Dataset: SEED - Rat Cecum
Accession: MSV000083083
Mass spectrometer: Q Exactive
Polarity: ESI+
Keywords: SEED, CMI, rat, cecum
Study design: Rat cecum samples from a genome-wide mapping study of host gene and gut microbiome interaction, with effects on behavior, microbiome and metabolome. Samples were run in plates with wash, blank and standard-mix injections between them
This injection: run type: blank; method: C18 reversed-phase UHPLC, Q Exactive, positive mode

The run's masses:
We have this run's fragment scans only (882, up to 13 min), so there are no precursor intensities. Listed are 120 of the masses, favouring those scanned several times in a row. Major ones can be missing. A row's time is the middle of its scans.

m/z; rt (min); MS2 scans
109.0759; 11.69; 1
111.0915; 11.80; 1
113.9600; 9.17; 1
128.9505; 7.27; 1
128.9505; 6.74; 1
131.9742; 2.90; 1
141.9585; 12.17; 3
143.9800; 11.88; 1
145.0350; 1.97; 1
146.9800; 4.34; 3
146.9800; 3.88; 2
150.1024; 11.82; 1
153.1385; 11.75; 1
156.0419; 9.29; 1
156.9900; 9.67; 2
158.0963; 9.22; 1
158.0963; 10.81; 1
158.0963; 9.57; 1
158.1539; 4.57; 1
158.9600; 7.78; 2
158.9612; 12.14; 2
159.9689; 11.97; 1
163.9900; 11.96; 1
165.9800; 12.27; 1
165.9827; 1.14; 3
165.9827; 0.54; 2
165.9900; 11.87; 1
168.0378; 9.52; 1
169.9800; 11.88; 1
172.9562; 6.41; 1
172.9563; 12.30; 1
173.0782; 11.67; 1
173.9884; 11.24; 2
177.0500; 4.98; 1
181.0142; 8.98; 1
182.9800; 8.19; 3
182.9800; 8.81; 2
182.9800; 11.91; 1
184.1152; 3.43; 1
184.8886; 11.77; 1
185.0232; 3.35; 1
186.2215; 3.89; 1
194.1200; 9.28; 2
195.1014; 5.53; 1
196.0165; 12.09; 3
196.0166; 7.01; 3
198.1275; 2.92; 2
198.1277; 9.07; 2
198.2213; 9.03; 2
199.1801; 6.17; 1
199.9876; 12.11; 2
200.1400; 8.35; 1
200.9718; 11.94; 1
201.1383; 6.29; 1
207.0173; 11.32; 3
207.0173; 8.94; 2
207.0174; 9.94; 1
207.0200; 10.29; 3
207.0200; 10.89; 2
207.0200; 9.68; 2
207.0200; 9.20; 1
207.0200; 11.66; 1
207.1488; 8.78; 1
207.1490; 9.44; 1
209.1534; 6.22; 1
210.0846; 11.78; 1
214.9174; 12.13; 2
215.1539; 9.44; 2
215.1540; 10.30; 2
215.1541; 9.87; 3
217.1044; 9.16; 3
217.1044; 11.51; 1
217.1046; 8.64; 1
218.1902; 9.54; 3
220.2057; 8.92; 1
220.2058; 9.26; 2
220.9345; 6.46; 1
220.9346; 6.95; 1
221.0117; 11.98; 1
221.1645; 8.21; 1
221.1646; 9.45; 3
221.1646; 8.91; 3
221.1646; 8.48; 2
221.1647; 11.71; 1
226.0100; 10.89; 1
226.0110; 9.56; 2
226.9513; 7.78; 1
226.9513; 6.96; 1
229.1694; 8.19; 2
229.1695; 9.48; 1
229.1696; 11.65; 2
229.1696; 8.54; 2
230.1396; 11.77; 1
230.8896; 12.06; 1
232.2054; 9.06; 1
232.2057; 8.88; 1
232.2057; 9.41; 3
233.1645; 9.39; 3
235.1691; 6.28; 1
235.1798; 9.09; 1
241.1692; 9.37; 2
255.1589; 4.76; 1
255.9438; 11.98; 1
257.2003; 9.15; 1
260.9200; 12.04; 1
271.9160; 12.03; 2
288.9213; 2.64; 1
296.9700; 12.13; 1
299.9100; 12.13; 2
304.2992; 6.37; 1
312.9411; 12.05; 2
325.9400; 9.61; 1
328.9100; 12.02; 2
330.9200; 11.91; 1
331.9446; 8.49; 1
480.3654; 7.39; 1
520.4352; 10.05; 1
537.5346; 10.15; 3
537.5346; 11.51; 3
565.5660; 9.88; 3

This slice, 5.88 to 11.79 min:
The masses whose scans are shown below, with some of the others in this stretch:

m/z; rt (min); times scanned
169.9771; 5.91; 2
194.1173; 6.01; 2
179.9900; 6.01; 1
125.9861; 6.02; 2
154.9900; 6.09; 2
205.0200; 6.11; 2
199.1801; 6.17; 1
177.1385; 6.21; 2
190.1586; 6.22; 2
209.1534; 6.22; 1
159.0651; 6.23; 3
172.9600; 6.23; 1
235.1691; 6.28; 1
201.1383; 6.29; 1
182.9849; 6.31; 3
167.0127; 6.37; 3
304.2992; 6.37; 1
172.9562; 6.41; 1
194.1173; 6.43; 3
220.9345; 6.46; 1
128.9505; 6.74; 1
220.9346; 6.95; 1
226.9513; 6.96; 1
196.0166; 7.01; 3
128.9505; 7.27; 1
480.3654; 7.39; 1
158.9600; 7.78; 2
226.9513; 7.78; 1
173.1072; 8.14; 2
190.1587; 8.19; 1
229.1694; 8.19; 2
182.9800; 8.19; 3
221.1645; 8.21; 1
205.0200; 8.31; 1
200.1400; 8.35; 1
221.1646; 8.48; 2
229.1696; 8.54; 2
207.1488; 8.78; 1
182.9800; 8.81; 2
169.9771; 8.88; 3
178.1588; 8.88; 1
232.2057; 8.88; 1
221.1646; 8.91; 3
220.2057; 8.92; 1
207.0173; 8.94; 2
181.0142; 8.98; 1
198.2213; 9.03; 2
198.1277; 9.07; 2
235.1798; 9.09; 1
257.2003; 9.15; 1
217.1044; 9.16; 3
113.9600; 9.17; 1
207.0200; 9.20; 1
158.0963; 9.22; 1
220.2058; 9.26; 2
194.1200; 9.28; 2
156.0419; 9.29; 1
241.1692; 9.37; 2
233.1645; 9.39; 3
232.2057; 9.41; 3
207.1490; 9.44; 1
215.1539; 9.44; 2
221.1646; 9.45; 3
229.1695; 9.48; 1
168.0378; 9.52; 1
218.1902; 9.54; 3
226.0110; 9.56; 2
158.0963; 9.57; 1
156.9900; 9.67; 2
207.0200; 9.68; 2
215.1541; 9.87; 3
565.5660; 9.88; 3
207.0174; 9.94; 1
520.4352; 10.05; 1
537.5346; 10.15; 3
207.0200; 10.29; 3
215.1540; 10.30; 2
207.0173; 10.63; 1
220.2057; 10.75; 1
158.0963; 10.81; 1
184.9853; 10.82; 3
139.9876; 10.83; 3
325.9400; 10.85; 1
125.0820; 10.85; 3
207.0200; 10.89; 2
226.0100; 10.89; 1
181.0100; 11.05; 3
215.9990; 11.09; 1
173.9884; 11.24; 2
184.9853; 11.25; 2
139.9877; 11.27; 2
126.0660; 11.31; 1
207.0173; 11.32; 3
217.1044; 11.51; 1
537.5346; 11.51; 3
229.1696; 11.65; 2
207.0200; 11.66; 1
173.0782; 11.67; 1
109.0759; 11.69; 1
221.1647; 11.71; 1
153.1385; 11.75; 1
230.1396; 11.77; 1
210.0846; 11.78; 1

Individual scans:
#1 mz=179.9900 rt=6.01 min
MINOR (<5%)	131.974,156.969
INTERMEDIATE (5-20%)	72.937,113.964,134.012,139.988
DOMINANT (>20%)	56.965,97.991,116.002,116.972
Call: Reads as inorganic or metal-containing ion. (p = 0.80)

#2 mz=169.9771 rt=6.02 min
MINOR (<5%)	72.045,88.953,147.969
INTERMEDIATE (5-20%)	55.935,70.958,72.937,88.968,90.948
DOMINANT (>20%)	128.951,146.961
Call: Reads as inorganic or metal-containing ion. (p = 0.80)

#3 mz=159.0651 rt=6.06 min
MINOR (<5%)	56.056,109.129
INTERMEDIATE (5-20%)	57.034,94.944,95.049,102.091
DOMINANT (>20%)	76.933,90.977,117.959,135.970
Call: Reads as inorganic or metal-containing ion. (p = 0.80)

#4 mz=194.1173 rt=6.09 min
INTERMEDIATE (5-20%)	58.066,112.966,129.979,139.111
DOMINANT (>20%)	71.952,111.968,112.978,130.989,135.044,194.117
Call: Likely formula C11H16NO2 ([M]+, ion C11H16NO2+).

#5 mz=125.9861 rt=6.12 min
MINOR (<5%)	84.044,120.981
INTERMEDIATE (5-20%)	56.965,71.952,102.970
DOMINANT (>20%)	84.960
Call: Likely calcium adduct ion: CaC3H4NO2+. (p = 0.65)

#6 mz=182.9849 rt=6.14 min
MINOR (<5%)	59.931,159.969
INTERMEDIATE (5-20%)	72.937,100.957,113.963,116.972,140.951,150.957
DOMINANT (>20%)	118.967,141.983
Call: Reads as inorganic or metal-containing ion. (p = 0.80)

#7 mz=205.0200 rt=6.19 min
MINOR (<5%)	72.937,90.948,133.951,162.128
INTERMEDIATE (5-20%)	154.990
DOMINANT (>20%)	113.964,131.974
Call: Reads as inorganic or metal-containing ion. (p = 0.80)

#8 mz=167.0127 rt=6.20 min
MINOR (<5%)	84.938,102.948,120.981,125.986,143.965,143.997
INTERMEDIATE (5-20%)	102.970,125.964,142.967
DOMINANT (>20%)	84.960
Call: Reads as inorganic or metal-containing ion. (p = 0.80)

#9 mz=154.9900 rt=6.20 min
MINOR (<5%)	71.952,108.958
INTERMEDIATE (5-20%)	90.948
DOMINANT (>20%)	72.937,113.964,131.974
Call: Reads as inorganic or metal-containing ion. (p = 0.80)

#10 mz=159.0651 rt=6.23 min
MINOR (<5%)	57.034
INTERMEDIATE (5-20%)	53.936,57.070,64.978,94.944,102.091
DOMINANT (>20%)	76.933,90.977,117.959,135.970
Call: Reads as inorganic or metal-containing ion. (p = 0.80)

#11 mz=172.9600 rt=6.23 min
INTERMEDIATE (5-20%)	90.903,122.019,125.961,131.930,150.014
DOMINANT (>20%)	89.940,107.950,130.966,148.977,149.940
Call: Reads as inorganic or metal-containing ion. (p = 0.80)

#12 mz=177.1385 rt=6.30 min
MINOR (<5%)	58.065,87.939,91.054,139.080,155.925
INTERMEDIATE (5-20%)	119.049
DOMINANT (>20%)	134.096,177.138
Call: Likely formula C11H16N2 ([M+H]+, ion C11H17N2+). (p = 0.87).
Assigned peaks:
- 177.138 precursor
- 134.096 C9H12N+ (loss of C2H5N)
- 91.054 C7H7+ (loss of C4H10N2)
- 58.065 C3H8N+
Ranked candidates for C11H16N2 [M+H]+:
- 1-(3-Methylphenyl)piperazine, Cc1cccc(N2CCNCC2)c1 (0.20)
- 1-(4-methylphenyl)piperazine, Cc1ccc(N2CCNCC2)cc1 (0.05)
- Ortho-Methylphenylpiperazine, Cc1ccccc1N1CCNCC1 (0.03)
- 1-methyl-3-phenylpiperazine, CN1CCNC(c2ccccc2)C1 (0.03)
- other (0.69)

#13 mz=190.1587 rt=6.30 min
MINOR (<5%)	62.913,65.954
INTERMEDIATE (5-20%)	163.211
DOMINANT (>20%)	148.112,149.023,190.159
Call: Ion formula C13H20N+; adduct and structure open. This scan alone may not settle the call.

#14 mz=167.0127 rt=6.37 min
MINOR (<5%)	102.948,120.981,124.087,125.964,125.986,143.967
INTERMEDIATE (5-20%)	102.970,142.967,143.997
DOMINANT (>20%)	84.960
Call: Reads as inorganic or metal-containing ion. (p = 0.80)

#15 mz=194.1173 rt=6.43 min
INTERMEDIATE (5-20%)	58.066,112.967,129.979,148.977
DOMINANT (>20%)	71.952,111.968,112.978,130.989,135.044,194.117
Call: Likely formula C11H16NO2 ([M]+, ion C11H16NO2+). Much of the strong signal is not assigned to this ion.

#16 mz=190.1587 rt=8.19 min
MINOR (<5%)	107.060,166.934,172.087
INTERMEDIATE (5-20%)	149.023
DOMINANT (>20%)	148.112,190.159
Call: Ion formula probably C13H20N+. (p = 0.67).
Assigned peaks:
- 190.159 precursor
- 148.112 C10H14N+ (loss of C3H6)

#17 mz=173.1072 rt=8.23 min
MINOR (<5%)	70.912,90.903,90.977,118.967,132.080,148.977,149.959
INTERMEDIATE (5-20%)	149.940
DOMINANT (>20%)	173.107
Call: Reads as inorganic or metal-containing ion. This scan alone may not settle the call. (p = 0.78)

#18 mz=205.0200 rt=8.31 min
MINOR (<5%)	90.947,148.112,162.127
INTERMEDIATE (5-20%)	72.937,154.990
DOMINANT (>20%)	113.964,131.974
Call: Reads as inorganic or metal-containing ion. (p = 0.80)

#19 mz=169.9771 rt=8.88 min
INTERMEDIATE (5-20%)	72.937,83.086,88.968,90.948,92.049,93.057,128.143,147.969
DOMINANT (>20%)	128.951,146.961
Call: Reads as inorganic or metal-containing ion. (p = 0.80)

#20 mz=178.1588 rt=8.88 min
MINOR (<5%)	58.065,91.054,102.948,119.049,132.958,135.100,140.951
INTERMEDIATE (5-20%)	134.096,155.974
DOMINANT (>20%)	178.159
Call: Ion formula probably C12H20N+.

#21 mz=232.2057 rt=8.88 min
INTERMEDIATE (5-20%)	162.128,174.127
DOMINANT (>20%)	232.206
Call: Likely formula C16H25N ([M+H]+, ion C16H26N+). (p = 0.86).
Assigned peaks:
- 232.206 precursor
- 174.127 C12H16N+ (loss of C4H10)
- 162.128 C11H16N+ (loss of C5H10)

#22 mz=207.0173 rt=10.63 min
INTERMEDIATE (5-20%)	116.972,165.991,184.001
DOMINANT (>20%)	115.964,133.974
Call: Reads as inorganic or metal-containing ion. (p = 0.80)

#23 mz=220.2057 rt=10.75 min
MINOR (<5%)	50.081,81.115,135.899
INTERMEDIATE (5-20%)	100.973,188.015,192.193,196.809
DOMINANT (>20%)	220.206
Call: Ion formula C15H26N+; adduct and structure open. This scan alone may not settle the call.

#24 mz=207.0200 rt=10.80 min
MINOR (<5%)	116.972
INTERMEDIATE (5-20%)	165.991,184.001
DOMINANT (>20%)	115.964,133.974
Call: Reads as inorganic or metal-containing ion. This scan alone may not settle the call. (p = 0.78)

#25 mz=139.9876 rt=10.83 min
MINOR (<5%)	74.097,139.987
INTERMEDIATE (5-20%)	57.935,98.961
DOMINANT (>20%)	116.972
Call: Reads as inorganic or metal-containing ion. (p = 0.80)

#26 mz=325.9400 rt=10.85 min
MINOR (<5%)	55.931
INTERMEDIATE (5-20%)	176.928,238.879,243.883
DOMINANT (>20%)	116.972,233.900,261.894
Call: Reads as inorganic or metal-containing ion. (p = 0.80)

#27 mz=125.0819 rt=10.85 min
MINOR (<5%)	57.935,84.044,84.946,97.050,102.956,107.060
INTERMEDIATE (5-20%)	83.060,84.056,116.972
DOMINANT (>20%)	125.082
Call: Ion formula probably C5H9N4+.

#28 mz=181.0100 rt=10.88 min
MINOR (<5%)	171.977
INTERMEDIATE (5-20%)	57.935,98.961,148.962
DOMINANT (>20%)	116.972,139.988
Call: Reads as inorganic or metal-containing ion. (p = 0.80)

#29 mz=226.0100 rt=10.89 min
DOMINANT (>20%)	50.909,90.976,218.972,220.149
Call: Reads as inorganic or metal-containing ion. (p = 0.65)

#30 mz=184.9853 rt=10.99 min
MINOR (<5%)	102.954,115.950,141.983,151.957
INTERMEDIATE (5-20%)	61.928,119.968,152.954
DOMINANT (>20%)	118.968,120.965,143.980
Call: Reads as inorganic or metal-containing ion. (p = 0.80)

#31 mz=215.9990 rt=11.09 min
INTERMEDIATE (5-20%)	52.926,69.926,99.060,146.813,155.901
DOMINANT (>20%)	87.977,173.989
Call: Reads as inorganic or metal-containing ion. (p = 0.65)

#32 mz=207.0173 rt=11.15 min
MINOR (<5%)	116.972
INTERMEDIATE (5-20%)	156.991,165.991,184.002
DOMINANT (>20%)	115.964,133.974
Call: Reads as inorganic or metal-containing ion. (p = 0.80)

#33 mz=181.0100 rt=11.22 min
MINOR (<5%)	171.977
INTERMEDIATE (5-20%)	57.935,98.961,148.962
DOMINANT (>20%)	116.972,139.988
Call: Reads as inorganic or metal-containing ion. (p = 0.80)

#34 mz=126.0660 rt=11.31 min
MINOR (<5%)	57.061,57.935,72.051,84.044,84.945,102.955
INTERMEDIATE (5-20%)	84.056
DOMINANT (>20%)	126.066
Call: Ion formula probably C5H8N3O+.

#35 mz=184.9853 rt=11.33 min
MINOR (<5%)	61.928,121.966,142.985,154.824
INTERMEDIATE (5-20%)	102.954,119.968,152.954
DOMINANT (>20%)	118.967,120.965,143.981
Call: Reads as inorganic or metal-containing ion. (p = 0.80)

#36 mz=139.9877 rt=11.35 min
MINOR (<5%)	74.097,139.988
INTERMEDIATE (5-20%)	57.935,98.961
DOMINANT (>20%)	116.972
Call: Reads as inorganic or metal-containing ion. (p = 0.80)

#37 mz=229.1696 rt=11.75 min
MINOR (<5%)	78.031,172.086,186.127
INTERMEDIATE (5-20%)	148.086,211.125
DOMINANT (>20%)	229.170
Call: No annotation.

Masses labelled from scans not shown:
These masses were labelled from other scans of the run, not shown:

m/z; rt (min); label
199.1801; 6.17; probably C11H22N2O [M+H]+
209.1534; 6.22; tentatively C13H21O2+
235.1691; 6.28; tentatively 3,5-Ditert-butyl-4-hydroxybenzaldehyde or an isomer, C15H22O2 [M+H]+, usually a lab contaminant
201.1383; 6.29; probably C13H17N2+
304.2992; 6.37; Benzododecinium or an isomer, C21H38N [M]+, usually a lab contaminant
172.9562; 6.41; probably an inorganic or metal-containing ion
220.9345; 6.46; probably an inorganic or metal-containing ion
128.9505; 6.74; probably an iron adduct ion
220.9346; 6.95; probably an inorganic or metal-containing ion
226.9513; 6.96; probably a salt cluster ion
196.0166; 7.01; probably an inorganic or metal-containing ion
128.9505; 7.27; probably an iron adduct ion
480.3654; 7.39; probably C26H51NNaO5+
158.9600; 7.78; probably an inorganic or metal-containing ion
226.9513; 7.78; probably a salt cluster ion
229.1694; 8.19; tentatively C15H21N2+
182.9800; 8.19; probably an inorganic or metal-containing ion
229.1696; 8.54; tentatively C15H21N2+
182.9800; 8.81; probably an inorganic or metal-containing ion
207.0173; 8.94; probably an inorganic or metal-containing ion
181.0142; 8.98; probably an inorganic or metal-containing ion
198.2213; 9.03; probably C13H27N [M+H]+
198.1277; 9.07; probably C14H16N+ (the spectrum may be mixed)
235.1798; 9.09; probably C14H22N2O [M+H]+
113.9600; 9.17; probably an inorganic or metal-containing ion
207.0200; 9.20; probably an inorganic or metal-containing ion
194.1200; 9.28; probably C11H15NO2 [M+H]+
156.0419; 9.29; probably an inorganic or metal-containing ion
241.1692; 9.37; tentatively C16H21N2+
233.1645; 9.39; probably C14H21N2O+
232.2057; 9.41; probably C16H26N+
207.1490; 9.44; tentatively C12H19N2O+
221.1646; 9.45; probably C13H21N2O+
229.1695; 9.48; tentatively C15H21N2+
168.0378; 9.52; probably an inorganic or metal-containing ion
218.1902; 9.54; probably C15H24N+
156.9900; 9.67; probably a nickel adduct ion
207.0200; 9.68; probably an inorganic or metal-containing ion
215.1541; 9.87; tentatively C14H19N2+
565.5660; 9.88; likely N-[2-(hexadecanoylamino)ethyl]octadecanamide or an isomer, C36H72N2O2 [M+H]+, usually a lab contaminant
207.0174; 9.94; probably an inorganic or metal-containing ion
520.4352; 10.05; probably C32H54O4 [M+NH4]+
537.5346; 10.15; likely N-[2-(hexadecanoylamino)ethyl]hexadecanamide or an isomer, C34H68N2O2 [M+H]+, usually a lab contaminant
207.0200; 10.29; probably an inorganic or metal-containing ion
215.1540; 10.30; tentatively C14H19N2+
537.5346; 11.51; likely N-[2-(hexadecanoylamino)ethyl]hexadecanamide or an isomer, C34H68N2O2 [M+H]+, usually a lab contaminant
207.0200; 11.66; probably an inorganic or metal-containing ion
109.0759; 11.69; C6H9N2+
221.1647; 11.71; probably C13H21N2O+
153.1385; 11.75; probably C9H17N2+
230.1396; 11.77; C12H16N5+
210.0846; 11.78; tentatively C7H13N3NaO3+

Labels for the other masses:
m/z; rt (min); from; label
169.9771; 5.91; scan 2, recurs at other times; probably an inorganic or metal-containing ion (perhaps background, or a peak's tail)
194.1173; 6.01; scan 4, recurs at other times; probably C11H16NO2 [M]+ (perhaps background, or a peak's tail)
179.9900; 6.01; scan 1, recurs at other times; probably an inorganic or metal-containing ion (perhaps background, or a peak's tail)
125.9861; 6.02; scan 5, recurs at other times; probably a calcium adduct ion (perhaps background, or a peak's tail)
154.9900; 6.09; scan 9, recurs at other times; probably an inorganic or metal-containing ion (perhaps background, or a peak's tail)
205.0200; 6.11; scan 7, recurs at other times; probably an inorganic or metal-containing ion (perhaps background, or a peak's tail)
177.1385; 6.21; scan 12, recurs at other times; probably C11H16N2 [M+H]+ (perhaps background, or a peak's tail)
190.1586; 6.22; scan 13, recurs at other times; probably C13H20N+ (perhaps background, or a peak's tail)
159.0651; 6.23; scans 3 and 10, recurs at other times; probably an inorganic or metal-containing ion (perhaps background, or a peak's tail)
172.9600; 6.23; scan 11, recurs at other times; probably an inorganic or metal-containing ion (perhaps background, or a peak's tail)
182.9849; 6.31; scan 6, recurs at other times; probably an inorganic or metal-containing ion (perhaps background, or a peak's tail)
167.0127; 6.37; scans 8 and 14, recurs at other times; probably an inorganic or metal-containing ion (perhaps background, or a peak's tail)
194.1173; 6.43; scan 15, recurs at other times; probably C11H16NO2 [M]+ (the spectrum may be mixed) (perhaps background, or a peak's tail)
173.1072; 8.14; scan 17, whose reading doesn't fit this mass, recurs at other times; unassigned (perhaps background, or a peak's tail)
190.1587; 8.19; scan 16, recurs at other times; tentatively C13H20N+ (perhaps background, or a peak's tail)
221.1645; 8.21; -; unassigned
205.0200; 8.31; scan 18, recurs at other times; probably an inorganic or metal-containing ion (perhaps background, or a peak's tail)
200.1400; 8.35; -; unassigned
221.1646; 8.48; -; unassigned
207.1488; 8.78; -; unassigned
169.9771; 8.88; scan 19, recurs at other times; probably an inorganic or metal-containing ion (perhaps background, or a peak's tail)
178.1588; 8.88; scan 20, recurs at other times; tentatively C12H20N+ (perhaps background, or a peak's tail)
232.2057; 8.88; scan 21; probably C16H25N [M+H]+
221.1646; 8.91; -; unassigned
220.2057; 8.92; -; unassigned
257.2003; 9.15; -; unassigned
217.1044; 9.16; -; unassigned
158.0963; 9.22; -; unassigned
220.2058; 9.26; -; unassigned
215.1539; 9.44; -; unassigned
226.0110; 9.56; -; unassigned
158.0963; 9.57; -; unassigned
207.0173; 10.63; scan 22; probably an inorganic or metal-containing ion
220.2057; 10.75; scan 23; probably C15H26N+
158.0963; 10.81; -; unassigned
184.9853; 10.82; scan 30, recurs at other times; probably an inorganic or metal-containing ion (perhaps background, or a peak's tail)
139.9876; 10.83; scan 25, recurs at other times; probably an inorganic or metal-containing ion (perhaps background, or a peak's tail)
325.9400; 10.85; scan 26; probably an inorganic or metal-containing ion
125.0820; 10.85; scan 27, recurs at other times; tentatively C5H9N4+ (perhaps background, or a peak's tail)
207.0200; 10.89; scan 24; probably an inorganic or metal-containing ion
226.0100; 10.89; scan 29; probably an inorganic or metal-containing ion
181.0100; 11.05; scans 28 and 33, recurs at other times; probably an inorganic or metal-containing ion (perhaps background, or a peak's tail)
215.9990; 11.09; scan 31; probably an inorganic or metal-containing ion
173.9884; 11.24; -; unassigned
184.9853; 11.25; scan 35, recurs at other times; probably an inorganic or metal-containing ion (perhaps background, or a peak's tail)
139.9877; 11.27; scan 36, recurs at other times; probably an inorganic or metal-containing ion (perhaps background, or a peak's tail)
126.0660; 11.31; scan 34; tentatively C5H8N3O+
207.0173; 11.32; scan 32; probably an inorganic or metal-containing ion
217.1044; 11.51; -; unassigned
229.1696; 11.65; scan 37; unassigned
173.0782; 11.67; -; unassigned